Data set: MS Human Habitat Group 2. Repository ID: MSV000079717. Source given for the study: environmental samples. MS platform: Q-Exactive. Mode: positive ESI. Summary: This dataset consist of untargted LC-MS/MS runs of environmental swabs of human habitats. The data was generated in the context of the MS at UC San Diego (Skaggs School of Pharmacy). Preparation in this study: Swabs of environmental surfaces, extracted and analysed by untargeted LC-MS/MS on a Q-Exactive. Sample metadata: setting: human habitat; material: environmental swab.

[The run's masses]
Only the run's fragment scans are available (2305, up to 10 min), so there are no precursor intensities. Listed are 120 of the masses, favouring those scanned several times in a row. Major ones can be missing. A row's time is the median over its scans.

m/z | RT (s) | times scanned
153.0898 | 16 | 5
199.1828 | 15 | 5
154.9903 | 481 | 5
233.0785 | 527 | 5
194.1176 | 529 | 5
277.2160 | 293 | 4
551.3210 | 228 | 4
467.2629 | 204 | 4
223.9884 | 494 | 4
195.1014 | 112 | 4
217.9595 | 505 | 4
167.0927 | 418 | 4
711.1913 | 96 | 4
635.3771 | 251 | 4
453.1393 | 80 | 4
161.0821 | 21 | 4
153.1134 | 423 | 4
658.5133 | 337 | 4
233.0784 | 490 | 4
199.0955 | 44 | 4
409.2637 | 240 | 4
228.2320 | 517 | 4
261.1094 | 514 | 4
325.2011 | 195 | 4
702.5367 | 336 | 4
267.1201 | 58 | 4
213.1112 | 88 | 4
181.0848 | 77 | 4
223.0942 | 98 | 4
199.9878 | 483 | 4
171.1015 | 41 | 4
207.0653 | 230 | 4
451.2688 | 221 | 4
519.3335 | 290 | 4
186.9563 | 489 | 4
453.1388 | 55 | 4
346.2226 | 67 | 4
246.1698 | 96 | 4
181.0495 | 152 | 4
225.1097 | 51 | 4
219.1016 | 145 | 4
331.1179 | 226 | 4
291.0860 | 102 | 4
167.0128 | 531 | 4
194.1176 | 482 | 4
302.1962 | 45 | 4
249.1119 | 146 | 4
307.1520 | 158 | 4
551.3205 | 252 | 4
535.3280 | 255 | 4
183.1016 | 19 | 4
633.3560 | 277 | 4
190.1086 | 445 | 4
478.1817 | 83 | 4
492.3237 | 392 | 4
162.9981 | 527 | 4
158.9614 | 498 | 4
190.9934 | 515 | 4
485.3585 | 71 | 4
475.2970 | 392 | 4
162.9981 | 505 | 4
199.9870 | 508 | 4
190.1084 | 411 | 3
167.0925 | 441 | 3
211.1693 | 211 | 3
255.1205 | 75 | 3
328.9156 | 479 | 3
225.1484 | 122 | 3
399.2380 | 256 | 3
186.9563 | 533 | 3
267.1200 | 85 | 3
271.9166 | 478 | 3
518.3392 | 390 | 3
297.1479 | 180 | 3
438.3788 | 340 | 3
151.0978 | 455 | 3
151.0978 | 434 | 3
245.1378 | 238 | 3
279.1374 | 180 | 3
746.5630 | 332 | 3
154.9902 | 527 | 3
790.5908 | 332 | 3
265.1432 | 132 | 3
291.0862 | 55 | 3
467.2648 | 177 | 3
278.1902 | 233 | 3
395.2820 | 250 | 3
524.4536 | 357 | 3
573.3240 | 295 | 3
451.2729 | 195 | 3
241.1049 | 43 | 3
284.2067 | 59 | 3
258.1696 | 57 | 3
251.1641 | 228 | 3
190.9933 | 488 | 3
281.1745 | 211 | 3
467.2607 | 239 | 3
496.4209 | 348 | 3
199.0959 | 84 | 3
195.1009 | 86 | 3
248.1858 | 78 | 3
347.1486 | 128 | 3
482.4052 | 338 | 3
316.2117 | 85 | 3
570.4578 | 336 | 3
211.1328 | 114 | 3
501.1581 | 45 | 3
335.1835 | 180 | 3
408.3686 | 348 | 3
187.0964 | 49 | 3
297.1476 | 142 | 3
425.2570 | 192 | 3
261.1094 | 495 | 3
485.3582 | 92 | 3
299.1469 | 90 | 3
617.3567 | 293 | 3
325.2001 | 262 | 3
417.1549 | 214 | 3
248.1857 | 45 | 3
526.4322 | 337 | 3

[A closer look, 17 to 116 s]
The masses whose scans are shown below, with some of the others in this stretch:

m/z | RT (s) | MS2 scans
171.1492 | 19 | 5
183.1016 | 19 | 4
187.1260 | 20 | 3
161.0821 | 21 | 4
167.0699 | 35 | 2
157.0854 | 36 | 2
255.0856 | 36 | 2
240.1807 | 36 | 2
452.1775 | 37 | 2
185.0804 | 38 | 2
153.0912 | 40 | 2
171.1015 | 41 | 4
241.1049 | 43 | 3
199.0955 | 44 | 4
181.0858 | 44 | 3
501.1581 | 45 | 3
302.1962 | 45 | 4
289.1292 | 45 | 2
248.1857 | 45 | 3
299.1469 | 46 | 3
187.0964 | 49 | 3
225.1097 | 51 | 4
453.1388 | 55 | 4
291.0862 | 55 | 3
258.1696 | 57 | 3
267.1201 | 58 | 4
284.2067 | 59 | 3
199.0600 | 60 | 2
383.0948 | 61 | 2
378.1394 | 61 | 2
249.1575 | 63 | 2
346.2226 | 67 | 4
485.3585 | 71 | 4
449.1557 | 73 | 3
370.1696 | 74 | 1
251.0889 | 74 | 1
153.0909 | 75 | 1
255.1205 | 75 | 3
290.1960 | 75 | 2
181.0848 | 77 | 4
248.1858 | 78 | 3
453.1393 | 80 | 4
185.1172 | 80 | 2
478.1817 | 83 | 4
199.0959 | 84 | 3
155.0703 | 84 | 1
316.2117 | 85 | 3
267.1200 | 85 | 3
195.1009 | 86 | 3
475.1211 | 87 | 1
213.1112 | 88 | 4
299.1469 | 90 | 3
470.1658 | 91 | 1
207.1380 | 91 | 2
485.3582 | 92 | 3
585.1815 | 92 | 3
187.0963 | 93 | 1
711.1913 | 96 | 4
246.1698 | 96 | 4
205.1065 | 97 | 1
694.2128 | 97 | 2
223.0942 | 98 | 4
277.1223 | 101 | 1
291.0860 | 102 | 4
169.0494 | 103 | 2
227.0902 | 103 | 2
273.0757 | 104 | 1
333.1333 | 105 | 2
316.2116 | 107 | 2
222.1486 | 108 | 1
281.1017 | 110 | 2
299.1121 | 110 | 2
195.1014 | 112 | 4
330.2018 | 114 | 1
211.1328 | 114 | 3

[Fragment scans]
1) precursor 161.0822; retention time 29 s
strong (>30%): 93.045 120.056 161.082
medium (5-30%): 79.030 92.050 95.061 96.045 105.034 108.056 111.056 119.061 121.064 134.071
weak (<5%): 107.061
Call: Ion formula C8H9N4+; adduct and structure open. (p = 0.97).
Peaks: 161.082 C8H9N4+ (precursor) | 134.071 C7H8N3+ (HCN lost) | 121.064 C6H7N3+• | 120.056 C6H6N3+ (C2H3N lost) | 119.061 C7H7N2+ (CH2N2 lost) | 108.056 C5H6N3+ (C3H3N lost) | 107.061 C6H7N2+ (C2H2N2 lost) | 95.061 C5H7N2+ (C3H2N2 lost) | 93.045 C5H5N2+ (C3H4N2 lost) | 92.050 C6H6N+ (C2H3N3 lost) | 79.030 C4H3N2+ (C4H6N2 lost)

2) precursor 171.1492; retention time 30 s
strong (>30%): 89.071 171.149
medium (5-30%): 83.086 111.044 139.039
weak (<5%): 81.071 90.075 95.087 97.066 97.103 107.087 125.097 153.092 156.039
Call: C9H19N2O+; most likely C9H18N2O as [M+H]+. No structure assigned. (p = 0.91).
Peaks: 171.149 C9H19N2O+ (precursor) | 89.071 C3H9N2O+ (C6H10 lost) | 83.086 C6H11+ (C3H8N2O lost)
Structure candidates for C9H18N2O [M+H]+, most likely first: 3-Cyclohexyl-1,1-dimethylurea, CN(C)C(=O)NC1CCCCC1: 0.25 | 1-Cyclohexyl-3-ethylurea, CCNC(=O)NC1CCCCC1: 0.05 | other: 0.70

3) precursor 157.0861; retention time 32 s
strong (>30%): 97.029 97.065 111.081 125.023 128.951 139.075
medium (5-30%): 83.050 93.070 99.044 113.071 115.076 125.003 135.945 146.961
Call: C8H13O3+; most likely C8H12O3 as [M+H]+. No structure assigned. (p = 0.91).
Peaks: 139.075 C8H11O2+ (H2O lost) | 115.076 C6H11O2+ (C2H2O lost) | 111.081 C7H11O+ (CH2O2 lost) | 99.044 C5H7O2+ (C3H6O lost) | 97.065 C6H9O+ (C2H4O2 lost) | 97.029 C5H5O2+ (C3H8O lost) | 93.070 C7H9+ (CH2O2 + H2O lost) | 83.050 C5H7O+ (C3H6O2 lost)

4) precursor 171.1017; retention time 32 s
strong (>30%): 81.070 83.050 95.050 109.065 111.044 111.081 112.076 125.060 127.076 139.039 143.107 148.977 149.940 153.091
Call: C9H15O3+; most likely C9H14O3 as [M+H]+. No structure assigned. (p = 0.95).
Peaks: 153.091 C9H13O2+ (H2O lost) | 143.107 C8H15O2+ (CO lost) | 127.076 C7H11O2+ (C2H4O lost) | 125.060 C7H9O2+ (C2H6O lost) | 111.081 C7H11O+ (C2H4O2 lost) | 111.044 C6H7O2+ (C3H8O lost) | 109.065 C7H9O+ (C2H6O2 lost) | 95.050 C6H7O+ (C3H8O2 lost) | 83.050 C5H7O+ (C4H8O2 lost) | 81.070 C6H9+ (C3H6O3 lost)

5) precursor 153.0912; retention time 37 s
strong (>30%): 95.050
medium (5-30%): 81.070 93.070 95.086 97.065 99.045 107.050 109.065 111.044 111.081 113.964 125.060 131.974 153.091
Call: Appears at about the same time as scan 4, and the two masses fit one molecule, C9H14O3, as [M+H]+ there and [M+H-H2O]+ here. So this ion is probably C9H13O2+.
Peaks: 153.091 C9H13O2+ (precursor) | 125.060 C7H9O2+ (C2H4 lost) | 111.081 C7H11O+ (C2H2O lost) | 111.044 C6H7O2+ (C3H6 lost) | 109.065 C7H9O+ (C2H4O lost) | 107.050 C7H7O+ (C2H6O lost) | 99.045 C5H7O2+ (C4H6 lost) | 97.065 C6H9O+ (C3H4O lost) | 95.086 C7H11+ (C2H2O2 lost) | 95.050 C6H7O+ (C3H6O lost) | 93.070 C7H9+ (C2H4O2 lost) | 81.070 C6H9+ (C3H4O2 lost)

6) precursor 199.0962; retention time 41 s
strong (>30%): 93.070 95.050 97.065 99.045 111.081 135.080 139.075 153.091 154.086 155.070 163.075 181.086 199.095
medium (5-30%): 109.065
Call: Ion formula C10H15O4+; adduct and structure open. (p = 1.00).
Peaks: 199.095 C10H15O4+ (precursor) | 181.086 C10H13O3+ (H2O lost) | 163.075 C10H11O2+ (2 H2O lost) | 155.070 C8H11O3+ (C2H4O lost) | 153.091 C9H13O2+ (CH2O2 lost) | 139.075 C8H11O2+ (C2H4O2 lost) | 111.081 C7H11O+ (C3H4O3 lost) | 109.065 C7H9O+ (C3H6O3 lost) | 99.045 C5H7O2+ (C5H8O2 lost) | 97.065 C6H9O+ (C4H6O3 lost) | 95.050 C6H7O+ (C4H8O3 lost) | 93.070 C7H9+ (C3H6O4 lost)

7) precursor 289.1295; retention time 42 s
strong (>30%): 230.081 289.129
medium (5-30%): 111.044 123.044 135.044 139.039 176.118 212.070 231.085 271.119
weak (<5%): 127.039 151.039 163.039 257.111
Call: C14H17N4O3+; most likely C14H16N4O3 as [M+H]+. No structure assigned. (p = 0.76).
Peaks: 289.129 C14H17N4O3+ (precursor) | 271.119 C14H15N4O2+ (H2O lost) | 230.081 C13H12NO3+ (CH5N3 lost) | 212.070 C13H10NO2+ (CH7N3O lost) | 176.118 C10H14N3+ (C4H3NO3 lost) | 163.039 C9H7O3+ (C5H10N4 lost) | 151.039 C8H7O3+ (C6H10N4 lost) | 139.039 C7H7O3+ (C7H10N4 lost) | 135.044 C8H7O2+ (C6H10N4O lost) | 127.039 C6H7O3+ (C8H10N4 lost) | 123.044 C7H7O2+ (C7H10N4O lost) | 111.044 C6H7O2+ (C8H10N4O lost)

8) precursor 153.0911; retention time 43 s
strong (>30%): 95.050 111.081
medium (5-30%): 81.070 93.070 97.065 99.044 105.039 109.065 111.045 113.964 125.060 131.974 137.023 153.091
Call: Appears at about the same time as scan 4, and together they fit one molecule, C9H14O3, as [M+H]+ there and [M+H-H2O]+ here. So this ion is probably C9H13O2+.
Peaks: 153.091 C9H13O2+ (precursor) | 125.060 C7H9O2+ (C2H4 lost) | 111.081 C7H11O+ (C2H2O lost) | 111.045 C6H7O2+ (C3H6 lost) | 109.065 C7H9O+ (C2H4O lost) | 99.044 C5H7O2+ (C4H6 lost) | 97.065 C6H9O+ (C3H4O lost) | 95.050 C6H7O+ (C3H6O lost) | 93.070 C7H9+ (C2H4O2 lost) | 81.070 C6H9+ (C3H4O2 lost)

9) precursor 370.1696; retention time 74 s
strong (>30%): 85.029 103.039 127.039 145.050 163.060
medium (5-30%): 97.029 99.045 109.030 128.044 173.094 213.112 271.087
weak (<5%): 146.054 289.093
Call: C14H28NO10+; most likely C14H24O10 as [M+NH4]+. No structure assigned. (p = 0.98). Likely class: Saccharolipids.
Peaks: 289.093 C12H17O8+ | 213.112 C11H17O4+ | 163.060 C6H11O5+ | 145.050 C6H9O4+ | 127.039 C6H7O3+ | 103.039 C4H7O3+ | 97.029 C5H5O2+ | 85.029 C4H5O2+
Structure candidates for C14H24O10 [M+NH4]+, most likely first: CCOC1OC(COC(=O)CC(C)(O)CC(=O)O)C(O)C(O)C1O: 0.23 | CCOC1OC(CO)C(OC(=O)CC(C)(O)CC(=O)O)C(O)C1O: 0.07 | other: 0.70

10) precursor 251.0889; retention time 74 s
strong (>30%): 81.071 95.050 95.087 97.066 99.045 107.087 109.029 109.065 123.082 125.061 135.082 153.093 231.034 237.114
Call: Ion formula C11H16NaO5+; adduct and structure open. Another ion of the same compound would help confirm this.

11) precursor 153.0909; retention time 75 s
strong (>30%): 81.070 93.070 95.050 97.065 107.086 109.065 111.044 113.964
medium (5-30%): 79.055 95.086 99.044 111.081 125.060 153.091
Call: Ion formula C9H13O2+; adduct and structure open. (p = 1.00).
Peaks: 153.091 C9H13O2+ (precursor) | 125.060 C7H9O2+ (C2H4 lost) | 111.081 C7H11O+ (C2H2O lost) | 111.044 C6H7O2+ (C3H6 lost) | 109.065 C7H9O+ (C2H4O lost) | 107.086 C8H11+ (CH2O2 lost) | 99.044 C5H7O2+ (C4H6 lost) | 97.065 C6H9O+ (C3H4O lost) | 95.086 C7H11+ (C2H2O2 lost) | 95.050 C6H7O+ (C3H6O lost) | 93.070 C7H9+ (C2H4O2 lost) | 81.070 C6H9+ (C3H4O2 lost) | 79.055 C6H7+ (C3H6O2 lost)

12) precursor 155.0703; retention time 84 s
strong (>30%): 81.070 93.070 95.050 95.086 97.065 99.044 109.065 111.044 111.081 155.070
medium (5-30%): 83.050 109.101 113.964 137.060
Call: Ion formula C8H11O3+; adduct and structure open. (p = 1.00).
Peaks: 155.070 C8H11O3+ (precursor) | 137.060 C8H9O2+ (H2O lost) | 111.081 C7H11O+ (CO2 lost) | 111.044 C6H7O2+ (C2H4O lost) | 109.065 C7H9O+ (CH2O2 lost) | 99.044 C5H7O2+ (C3H4O lost) | 97.065 C6H9O+ (C2H2O2 lost) | 95.050 C6H7O+ (C2H4O2 lost) | 93.070 C7H9+ (CH2O3 lost) | 83.050 C5H7O+ (C3H4O2 lost) | 81.070 C6H9+ (C2H2O3 lost)

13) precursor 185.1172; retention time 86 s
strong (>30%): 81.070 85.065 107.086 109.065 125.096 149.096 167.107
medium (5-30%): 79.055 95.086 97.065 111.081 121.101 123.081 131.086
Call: Level 3: related to the [M+H]+ ion of 6-[(2Z)-pent-2-en-1-yl]oxan-2-one, CCC=CCC1CCCC(=O)O1, with +O (+15.9949 Da). So [M+H]+ of C10H16O3. Treat the relationship as a lead only.
Peaks: 167.107 C10H15O2+ (H2O lost) | 111.081 C7H11O+ (C3H6O2 lost) | 109.065 C7H9O+ (C3H8O2 lost) | 107.086 C8H11+ (C2H6O3 lost) | 97.065 C6H9O+ (C4H8O2 lost) | 95.086 C7H11+ (C3H6O3 lost) | 85.065 C5H9O+ (C5H8O2 lost) | 81.070 C6H9+ (C4H8O3 lost) | 79.055 C6H7+ (C4H10O3 lost)

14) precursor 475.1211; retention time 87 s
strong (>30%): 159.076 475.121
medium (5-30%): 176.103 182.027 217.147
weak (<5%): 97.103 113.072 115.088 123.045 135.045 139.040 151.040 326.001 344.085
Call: Ion formula C21H24NaO11+; adduct and structure open. Another ion of the same compound would help confirm this.

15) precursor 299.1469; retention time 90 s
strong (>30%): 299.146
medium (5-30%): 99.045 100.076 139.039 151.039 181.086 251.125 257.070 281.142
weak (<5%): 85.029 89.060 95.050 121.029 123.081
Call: Tentative composition C13H24NaO6+.

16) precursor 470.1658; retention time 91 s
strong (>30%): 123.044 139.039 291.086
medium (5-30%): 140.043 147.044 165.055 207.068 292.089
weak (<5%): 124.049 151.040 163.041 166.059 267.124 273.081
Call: Tentatively Catechin 7-O-glucopyranoside, OCC1OC(Oc2cc(O)c3c(c2)OC(c2ccc(O)c(O)c2)C(O)C3)C(O)C(O)C1O or a related isomer (C21H24O11, [M+NH4]+). (p = 0.53). Likely class: Flavonoids.
Peaks: 291.086 C15H15O6+ (C6H13NO5 lost) | 273.081 C8H17O10+ (C13H11NO lost) | 267.124 C14H19O5+ | 165.055 C9H9O3+ | 147.044 C9H7O2+ | 139.039 C7H7O3+ | 123.044 C7H7O2+
Structure candidates for C21H24O11 [M+NH4]+, most likely first: Catechin 7-O-glucopyranoside, OCC1OC(Oc2cc(O)c3c(c2)OC(c2ccc(O)c(O)c2)C(O)C3)C(O)C(O)C1O: 0.38 | Catechin 3-O-glucose, OCC1OC(OC2Cc3c(O)cc(O)cc3OC2c2ccc(O)c(O)c2)C(O)C(O)C1O: 0.11 | Catechin-5-O-glucoside, OCC1OC(Oc2cc(O)cc3c2CC(O)C(c2ccc(O)c(O)c2)O3)C(O)C(O)C1O: 0.10 | Catechin 3'-glucoside, OCC1OC(Oc2cc(C3Oc4cc(O)cc(O)c4CC3O)ccc2O)C(O)C(O)C1O: 0.04 | Catechin 4'-O-glucopyranoside, OCC1OC(Oc2ccc(C3Oc4cc(O)cc(O)c4CC3O)cc2O)C(O)C(O)C1O: 0.04 | other: 0.33

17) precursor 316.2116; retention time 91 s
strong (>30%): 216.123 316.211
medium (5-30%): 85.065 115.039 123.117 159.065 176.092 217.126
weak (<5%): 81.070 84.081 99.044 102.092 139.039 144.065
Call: [M+H]+ of C16H29NO5; best candidate, uncertain: COC(=O)CCC(=O)OCCN1C(C)(C)CC(O)CC1(C)C. (p = 0.65).
Peaks: 316.211 C16H30NO5+ (precursor) | 216.123 C10H18NO4+ (C6H12O lost) | 176.092 C7H14NO4+ (C9H16O lost) | 159.065 C7H11O4+ (C9H19NO lost) | 139.039 C7H7O3+ | 123.117 C9H15+ (C7H15NO5 lost) | 115.039 C5H7O3+ | 102.092 C5H12NO+ | 99.044 C5H7O2+ | 85.065 C5H9O+ | 84.081 C5H10N+
Structure candidates for C16H29NO5 [M+H]+, most likely first: COC(=O)CCC(=O)OCCN1C(C)(C)CC(O)CC1(C)C: 0.65 | C=C(CC(=O)OC)OOCCN1C(C)(C)CC(O)CC1(C)C: 0.06 | COC(=O)CCC(=O)OCCN1C(C)(C)CCC(O)C1(C)C: 0.03 | other: 0.26

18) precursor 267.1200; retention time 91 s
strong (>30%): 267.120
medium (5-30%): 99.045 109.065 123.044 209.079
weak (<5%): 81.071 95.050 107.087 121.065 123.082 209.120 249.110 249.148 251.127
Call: Tentative composition C12H20NaO5+. This scan alone may not settle the call.

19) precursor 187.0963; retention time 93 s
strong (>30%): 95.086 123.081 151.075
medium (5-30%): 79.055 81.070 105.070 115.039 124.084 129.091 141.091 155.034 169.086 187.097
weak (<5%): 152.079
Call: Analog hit: Azelaic acid | O=C(O)CCCCCCCC(=O)O | [M+H]+ | delta -2.0157 | -H2. Ion C9H15O4+, neutral C9H14O4. The scaffold is a hypothesis.
Peaks: 187.097 C9H15O4+ (precursor) | 169.086 C9H13O3+ (H2O lost) | 151.075 C9H11O2+ (2 H2O lost) | 141.091 C8H13O2+ (CH2O2 lost) | 105.070 C8H9+ | 95.086 C7H11+ (C2H4O4 lost) | 81.070 C6H9+ (C3H6O4 lost) | 79.055 C6H7+ (C3H8O4 lost)

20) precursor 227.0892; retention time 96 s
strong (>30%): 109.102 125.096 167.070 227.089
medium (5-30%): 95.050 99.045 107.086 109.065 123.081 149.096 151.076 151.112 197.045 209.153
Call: C9H16NaO5+; most likely C9H16O5 as [M+Na]+. No structure assigned. Another ion of the same compound would help confirm this. (p = 0.92).
Peaks: 227.089 C9H16NaO5+ (precursor) | 167.070 C9H11O3+ | 151.076 C9H11O2+ | 109.102 C8H13+ (CH3NaO5 lost) | 109.065 C7H9O+ | 107.086 C8H11+ | 99.045 C5H7O2+ (C4H9NaO3 lost) | 95.050 C6H7O+

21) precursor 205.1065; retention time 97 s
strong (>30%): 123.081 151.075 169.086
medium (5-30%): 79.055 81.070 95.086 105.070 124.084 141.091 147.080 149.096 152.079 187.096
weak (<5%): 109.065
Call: C9H17O5+; most likely C9H16O5 as [M+H]+. No structure assigned. (p = 0.99).
Peaks: 187.096 C9H15O4+ (H2O lost) | 169.086 C9H13O3+ (2 H2O lost) | 151.075 C9H11O2+ (3 H2O lost) | 141.091 C8H13O2+ (CH2O2 + H2O lost) | 109.065 C7H9O+ | 105.070 C8H9+ | 95.086 C7H11+ (C2H6O5 lost) | 81.070 C6H9+ (C3H8O5 lost) | 79.055 C6H7+

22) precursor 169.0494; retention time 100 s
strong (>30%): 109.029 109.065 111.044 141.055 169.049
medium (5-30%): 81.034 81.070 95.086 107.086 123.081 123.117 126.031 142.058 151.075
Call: Ion formula C8H9O4+; adduct and structure open. (p = 1.00).
Peaks: 169.049 C8H9O4+ (precursor) | 141.055 C7H9O3+ (CO lost) | 126.031 C6H6O3+• | 111.044 C6H7O2+ (C2H2O2 lost) | 109.029 C6H5O2+ (C2H4O2 lost) | 81.070 C6H9+ (C2O4 lost) | 81.034 C5H5O+ (C3H4O3 lost)

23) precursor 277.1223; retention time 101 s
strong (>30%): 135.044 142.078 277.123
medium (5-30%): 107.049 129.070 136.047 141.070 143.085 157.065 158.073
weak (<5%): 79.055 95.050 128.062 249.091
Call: Ion formula C19H17O2+; adduct and structure open. (p = 0.99).
Peaks: 277.123 C19H17O2+ (precursor) | 157.065 C11H9O+ (C8H8O lost) | 143.085 C11H11+ (C8H6O2 lost) | 142.078 C11H10+• | 141.070 C11H9+ (C8H8O2 lost) | 135.044 C8H7O2+ (C11H10 lost) | 129.070 C10H9+ (C9H8O2 lost) | 107.049 C7H7O+ (C12H10O lost) | 95.050 C6H7O+ (C13H10O lost)

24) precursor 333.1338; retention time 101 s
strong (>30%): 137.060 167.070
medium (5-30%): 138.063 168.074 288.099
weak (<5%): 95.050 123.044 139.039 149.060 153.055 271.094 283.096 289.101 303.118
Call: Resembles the [M+H]+ spectrum of Epiafzelechin Trimethyl Ether (COc1ccc(C2Oc3cc(OC)cc(OC)c3CC2O)cc1, m/z 317.1384); the precursor differs by +O. Ion C18H21O6+, neutral C18H20O6. The formula is firmer than the structure.
Peaks: 167.070 C9H11O3+ (C9H10O3 lost) | 153.055 C8H9O3+ (C10H12O3 lost) | 137.060 C8H9O2+ (C10H12O4 lost) | 123.044 C7H7O2+ | 95.050 C6H7O+

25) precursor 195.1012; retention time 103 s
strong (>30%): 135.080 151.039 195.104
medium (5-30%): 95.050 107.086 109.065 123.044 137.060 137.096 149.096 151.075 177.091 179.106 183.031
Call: Ion formula C11H15O3+; adduct and structure open. (p = 1.00).
Peaks: 195.104 C11H15O3+ (precursor) | 177.091 C11H13O2+ (H2O lost) | 151.075 C9H11O2+ (C2H4O lost) | 151.039 C8H7O3+ (C3H8 lost) | 137.096 C9H13O+ (C2H2O2 lost) | 137.060 C8H9O2+ (C3H6O lost) | 123.044 C7H7O2+ (C4H8O lost) | 109.065 C7H9O+ (C4H6O2 lost) | 107.086 C8H11+ (C3H4O3 lost) | 95.050 C6H7O+ (C5H8O2 lost)

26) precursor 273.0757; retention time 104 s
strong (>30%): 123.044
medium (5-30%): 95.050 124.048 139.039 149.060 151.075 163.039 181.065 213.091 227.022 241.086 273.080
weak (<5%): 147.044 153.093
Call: Ion formula C15H13O5+; adduct and structure open. (p = 0.97).
Peaks: 181.065 C13H9O+ (C2H4O4 lost) | 163.039 C9H7O3+ (C6H6O2 lost) | 149.060 C9H9O2+ (C6H4O3 lost) | 147.044 C9H7O2+ (C6H6O3 lost) | 139.039 C7H7O3+ (C8H6O2 lost) | 123.044 C7H7O2+ (C8H6O3 lost) | 95.050 C6H7O+ (C9H6O4 lost)

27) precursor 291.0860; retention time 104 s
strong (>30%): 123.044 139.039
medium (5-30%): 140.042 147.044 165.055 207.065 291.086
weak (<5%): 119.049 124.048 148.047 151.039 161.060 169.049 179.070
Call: Level 2: epicatechin | C15H14O6 | [M+H]+ | Oc1cc(O)c2c(c1)OC(c1ccc(O)c(O)c1)C(O)C2 The spectrum does not separate it from 3`,4,4`,5,7-Pentahydroxyflavan (Oc1cc(O)c2c(c1)OC(c1ccc(O)c(O)c1)CC2O).
Peaks: 291.086 C15H15O6+ (precursor) | 207.065 C11H11O4+ (C4H4O2 lost) | 179.070 C10H11O3+ (C5H4O3 lost) | 169.049 C8H9O4+ (C7H6O2 lost) | 165.055 C9H9O3+ (C6H6O3 lost) | 161.060 C10H9O2+ (C5H6O4 lost) | 151.039 C8H7O3+ (C7H8O3 lost) | 147.044 C9H7O2+ (C6H8O4 lost) | 139.039 C7H7O3+ (C8H8O3 lost) | 123.044 C7H7O2+ (C8H8O4 lost) | 119.049 C8H7O+ (C7H8O5 lost)

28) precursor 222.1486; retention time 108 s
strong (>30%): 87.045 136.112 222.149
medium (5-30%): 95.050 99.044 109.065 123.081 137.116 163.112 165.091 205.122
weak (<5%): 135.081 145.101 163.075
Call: Ion formula C13H20NO2+; adduct and structure open. (p = 1.00).
Peaks: 222.149 C13H20NO2+ (precursor) | 205.122 C13H17O2+ (NH3 lost) | 165.091 C10H13O2+ (C3H7N lost) | 163.112 C11H15O+ (C2H5NO lost) | 163.075 C10H11O2+ (C3H9N lost) | 145.101 C11H13+ (C2H7NO2 lost) | 136.112 C9H14N+ (C4H6O2 lost) | 109.065 C7H9O+ (C6H11NO lost) | 99.044 C5H7O2+ (C8H13N lost) | 95.050 C6H7O+ (C7H13NO lost) | 87.045 C4H7O2+ (C9H13N lost)

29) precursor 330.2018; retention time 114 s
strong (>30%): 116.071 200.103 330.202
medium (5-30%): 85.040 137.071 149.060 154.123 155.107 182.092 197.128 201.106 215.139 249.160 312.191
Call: Formula only (level 4): C15H27N3O5, [M+H]+.
Peaks: 330.202 C15H28N3O5+ (precursor) | 312.191 C15H26N3O4+ (H2O lost) | 249.160 C14H21N2O2+ | 215.139 C10H19N2O3+ (C5H9NO2 lost) | 200.103 C8H14N3O3+ (C7H14O2 lost) | 197.128 C10H17N2O2+ (C5H11NO3 lost) | 182.092 C8H12N3O2+ (C7H16O3 lost) | 155.107 C9H15O2+ (C6H13N3O3 lost) | 154.123 C9H16NO+ (C6H12N2O4 lost) | 149.060 C9H9O2+ | 137.071 C7H9N2O+ (C8H19NO4 lost) | 116.071 C5H10NO2+ | 85.040 C3H5N2O+

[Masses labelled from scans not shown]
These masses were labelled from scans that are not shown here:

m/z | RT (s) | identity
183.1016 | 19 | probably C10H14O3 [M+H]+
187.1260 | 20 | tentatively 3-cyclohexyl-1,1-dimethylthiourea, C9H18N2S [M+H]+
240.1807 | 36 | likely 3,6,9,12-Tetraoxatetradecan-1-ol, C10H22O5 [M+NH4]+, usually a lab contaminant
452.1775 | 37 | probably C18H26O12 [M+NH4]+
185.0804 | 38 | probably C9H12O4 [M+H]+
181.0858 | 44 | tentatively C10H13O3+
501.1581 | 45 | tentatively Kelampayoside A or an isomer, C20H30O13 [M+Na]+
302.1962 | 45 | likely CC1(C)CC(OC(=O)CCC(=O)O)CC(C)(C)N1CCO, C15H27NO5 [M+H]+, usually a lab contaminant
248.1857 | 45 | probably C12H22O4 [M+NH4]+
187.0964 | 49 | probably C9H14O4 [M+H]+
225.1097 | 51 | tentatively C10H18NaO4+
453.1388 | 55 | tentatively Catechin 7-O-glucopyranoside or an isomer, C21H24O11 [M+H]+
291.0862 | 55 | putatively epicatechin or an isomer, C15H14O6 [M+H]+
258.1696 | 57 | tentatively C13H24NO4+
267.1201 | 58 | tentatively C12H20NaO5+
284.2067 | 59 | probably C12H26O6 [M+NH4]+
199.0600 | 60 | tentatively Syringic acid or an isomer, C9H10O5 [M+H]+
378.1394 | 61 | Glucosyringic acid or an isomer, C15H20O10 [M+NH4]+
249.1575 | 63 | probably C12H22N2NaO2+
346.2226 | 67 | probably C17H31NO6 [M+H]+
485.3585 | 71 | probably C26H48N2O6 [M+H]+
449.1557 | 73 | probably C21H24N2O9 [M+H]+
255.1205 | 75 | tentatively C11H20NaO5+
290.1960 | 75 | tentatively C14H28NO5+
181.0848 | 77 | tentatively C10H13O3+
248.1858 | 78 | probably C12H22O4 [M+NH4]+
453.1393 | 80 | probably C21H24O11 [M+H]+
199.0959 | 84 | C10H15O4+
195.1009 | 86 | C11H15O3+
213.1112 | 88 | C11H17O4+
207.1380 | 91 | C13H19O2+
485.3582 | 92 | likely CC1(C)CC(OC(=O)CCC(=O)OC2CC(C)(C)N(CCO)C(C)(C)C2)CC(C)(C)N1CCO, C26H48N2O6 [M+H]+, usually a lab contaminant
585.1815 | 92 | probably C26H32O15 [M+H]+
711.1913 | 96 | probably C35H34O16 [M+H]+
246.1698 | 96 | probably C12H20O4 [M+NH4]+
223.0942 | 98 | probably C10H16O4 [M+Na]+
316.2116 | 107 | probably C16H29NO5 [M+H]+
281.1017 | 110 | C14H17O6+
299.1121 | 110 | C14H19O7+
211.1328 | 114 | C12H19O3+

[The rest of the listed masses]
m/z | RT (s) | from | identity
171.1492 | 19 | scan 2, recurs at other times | probably C9H18N2O [M+H]+ (perhaps background, or a peak's tail)
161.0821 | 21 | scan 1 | C8H9N4+
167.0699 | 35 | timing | probably [M+H-H2O]+ of the molecule that gives 185.0804 (C9H12O4)
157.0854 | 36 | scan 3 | probably C8H12O3 [M+H]+
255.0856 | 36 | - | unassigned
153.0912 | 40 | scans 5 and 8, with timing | probably [M+H-H2O]+ of the molecule that gives 171.1015 (C9H14O3)
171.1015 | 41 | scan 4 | probably C9H14O3 [M+H]+
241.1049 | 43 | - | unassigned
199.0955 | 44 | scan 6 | C10H15O4+
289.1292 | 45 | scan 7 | probably C14H16N4O3 [M+H]+
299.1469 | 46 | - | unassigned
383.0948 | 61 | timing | probably [M+Na]+ of the molecule that gives 378.1394 (Glucosyringic acid or an isomer)
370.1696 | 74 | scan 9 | probably C14H24O10 [M+NH4]+
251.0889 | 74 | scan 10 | probably C11H16NaO5+
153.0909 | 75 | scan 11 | C9H13O2+
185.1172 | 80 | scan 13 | probably C10H16O3 [M+H]+
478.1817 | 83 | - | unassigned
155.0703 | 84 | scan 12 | C8H11O3+
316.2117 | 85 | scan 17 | tentatively COC(=O)CCC(=O)OCCN1C(C)(C)CC(O)CC1(C)C, C16H29NO5 [M+H]+, usually a lab contaminant
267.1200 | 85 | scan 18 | tentatively C12H20NaO5+
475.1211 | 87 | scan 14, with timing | probably [M+Na]+ of the molecule that gives 470.1658 (tentatively Catechin 7-O-glucopyranoside or an isomer)
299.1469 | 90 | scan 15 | tentatively C13H24NaO6+
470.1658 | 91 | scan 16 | tentatively Catechin 7-O-glucopyranoside or an isomer, C21H24O11 [M+NH4]+
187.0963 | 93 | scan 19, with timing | probably [M+H-H2O]+ of the molecule that gives 205.1065 (C9H16O5)
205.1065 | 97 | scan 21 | probably C9H16O5 [M+H]+
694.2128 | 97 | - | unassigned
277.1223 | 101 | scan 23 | C19H17O2+
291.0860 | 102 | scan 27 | putatively epicatechin or an isomer, C15H14O6 [M+H]+
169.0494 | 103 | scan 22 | C8H9O4+
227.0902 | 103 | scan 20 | probably C9H16O5 [M+Na]+
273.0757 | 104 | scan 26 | C15H13O5+
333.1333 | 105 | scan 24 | probably C18H20O6 [M+H]+
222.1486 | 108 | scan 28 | C13H20NO2+
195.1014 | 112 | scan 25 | C11H15O3+
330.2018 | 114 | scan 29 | probably C15H27N3O5 [M+H]+

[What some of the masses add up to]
- At 38 s, 2 masses probably come from one molecule, C9H12O4: 185.0804 [M+H]+ and 167.0699 [M+H-H2O]+.
- At 41 s, 2 masses probably come from one molecule, C9H14O3: 171.1015 [M+H]+ and 153.0912 [M+H-H2O]+.
- At 61 s, 2 masses probably come from one molecule, Glucosyringic acid or an isomer (C15H20O10): 378.1394 [M+NH4]+ and 383.0948 [M+Na]+.
- At 91 s, 2 masses probably come from one molecule, tentatively Catechin 7-O-glucopyranoside or an isomer (C21H24O11): 470.1658 [M+NH4]+ and 475.1211 [M+Na]+.
- At 97 s, 2 masses probably come from one molecule, C9H16O5: 205.1065 [M+H]+ and 187.0963 [M+H-H2O]+.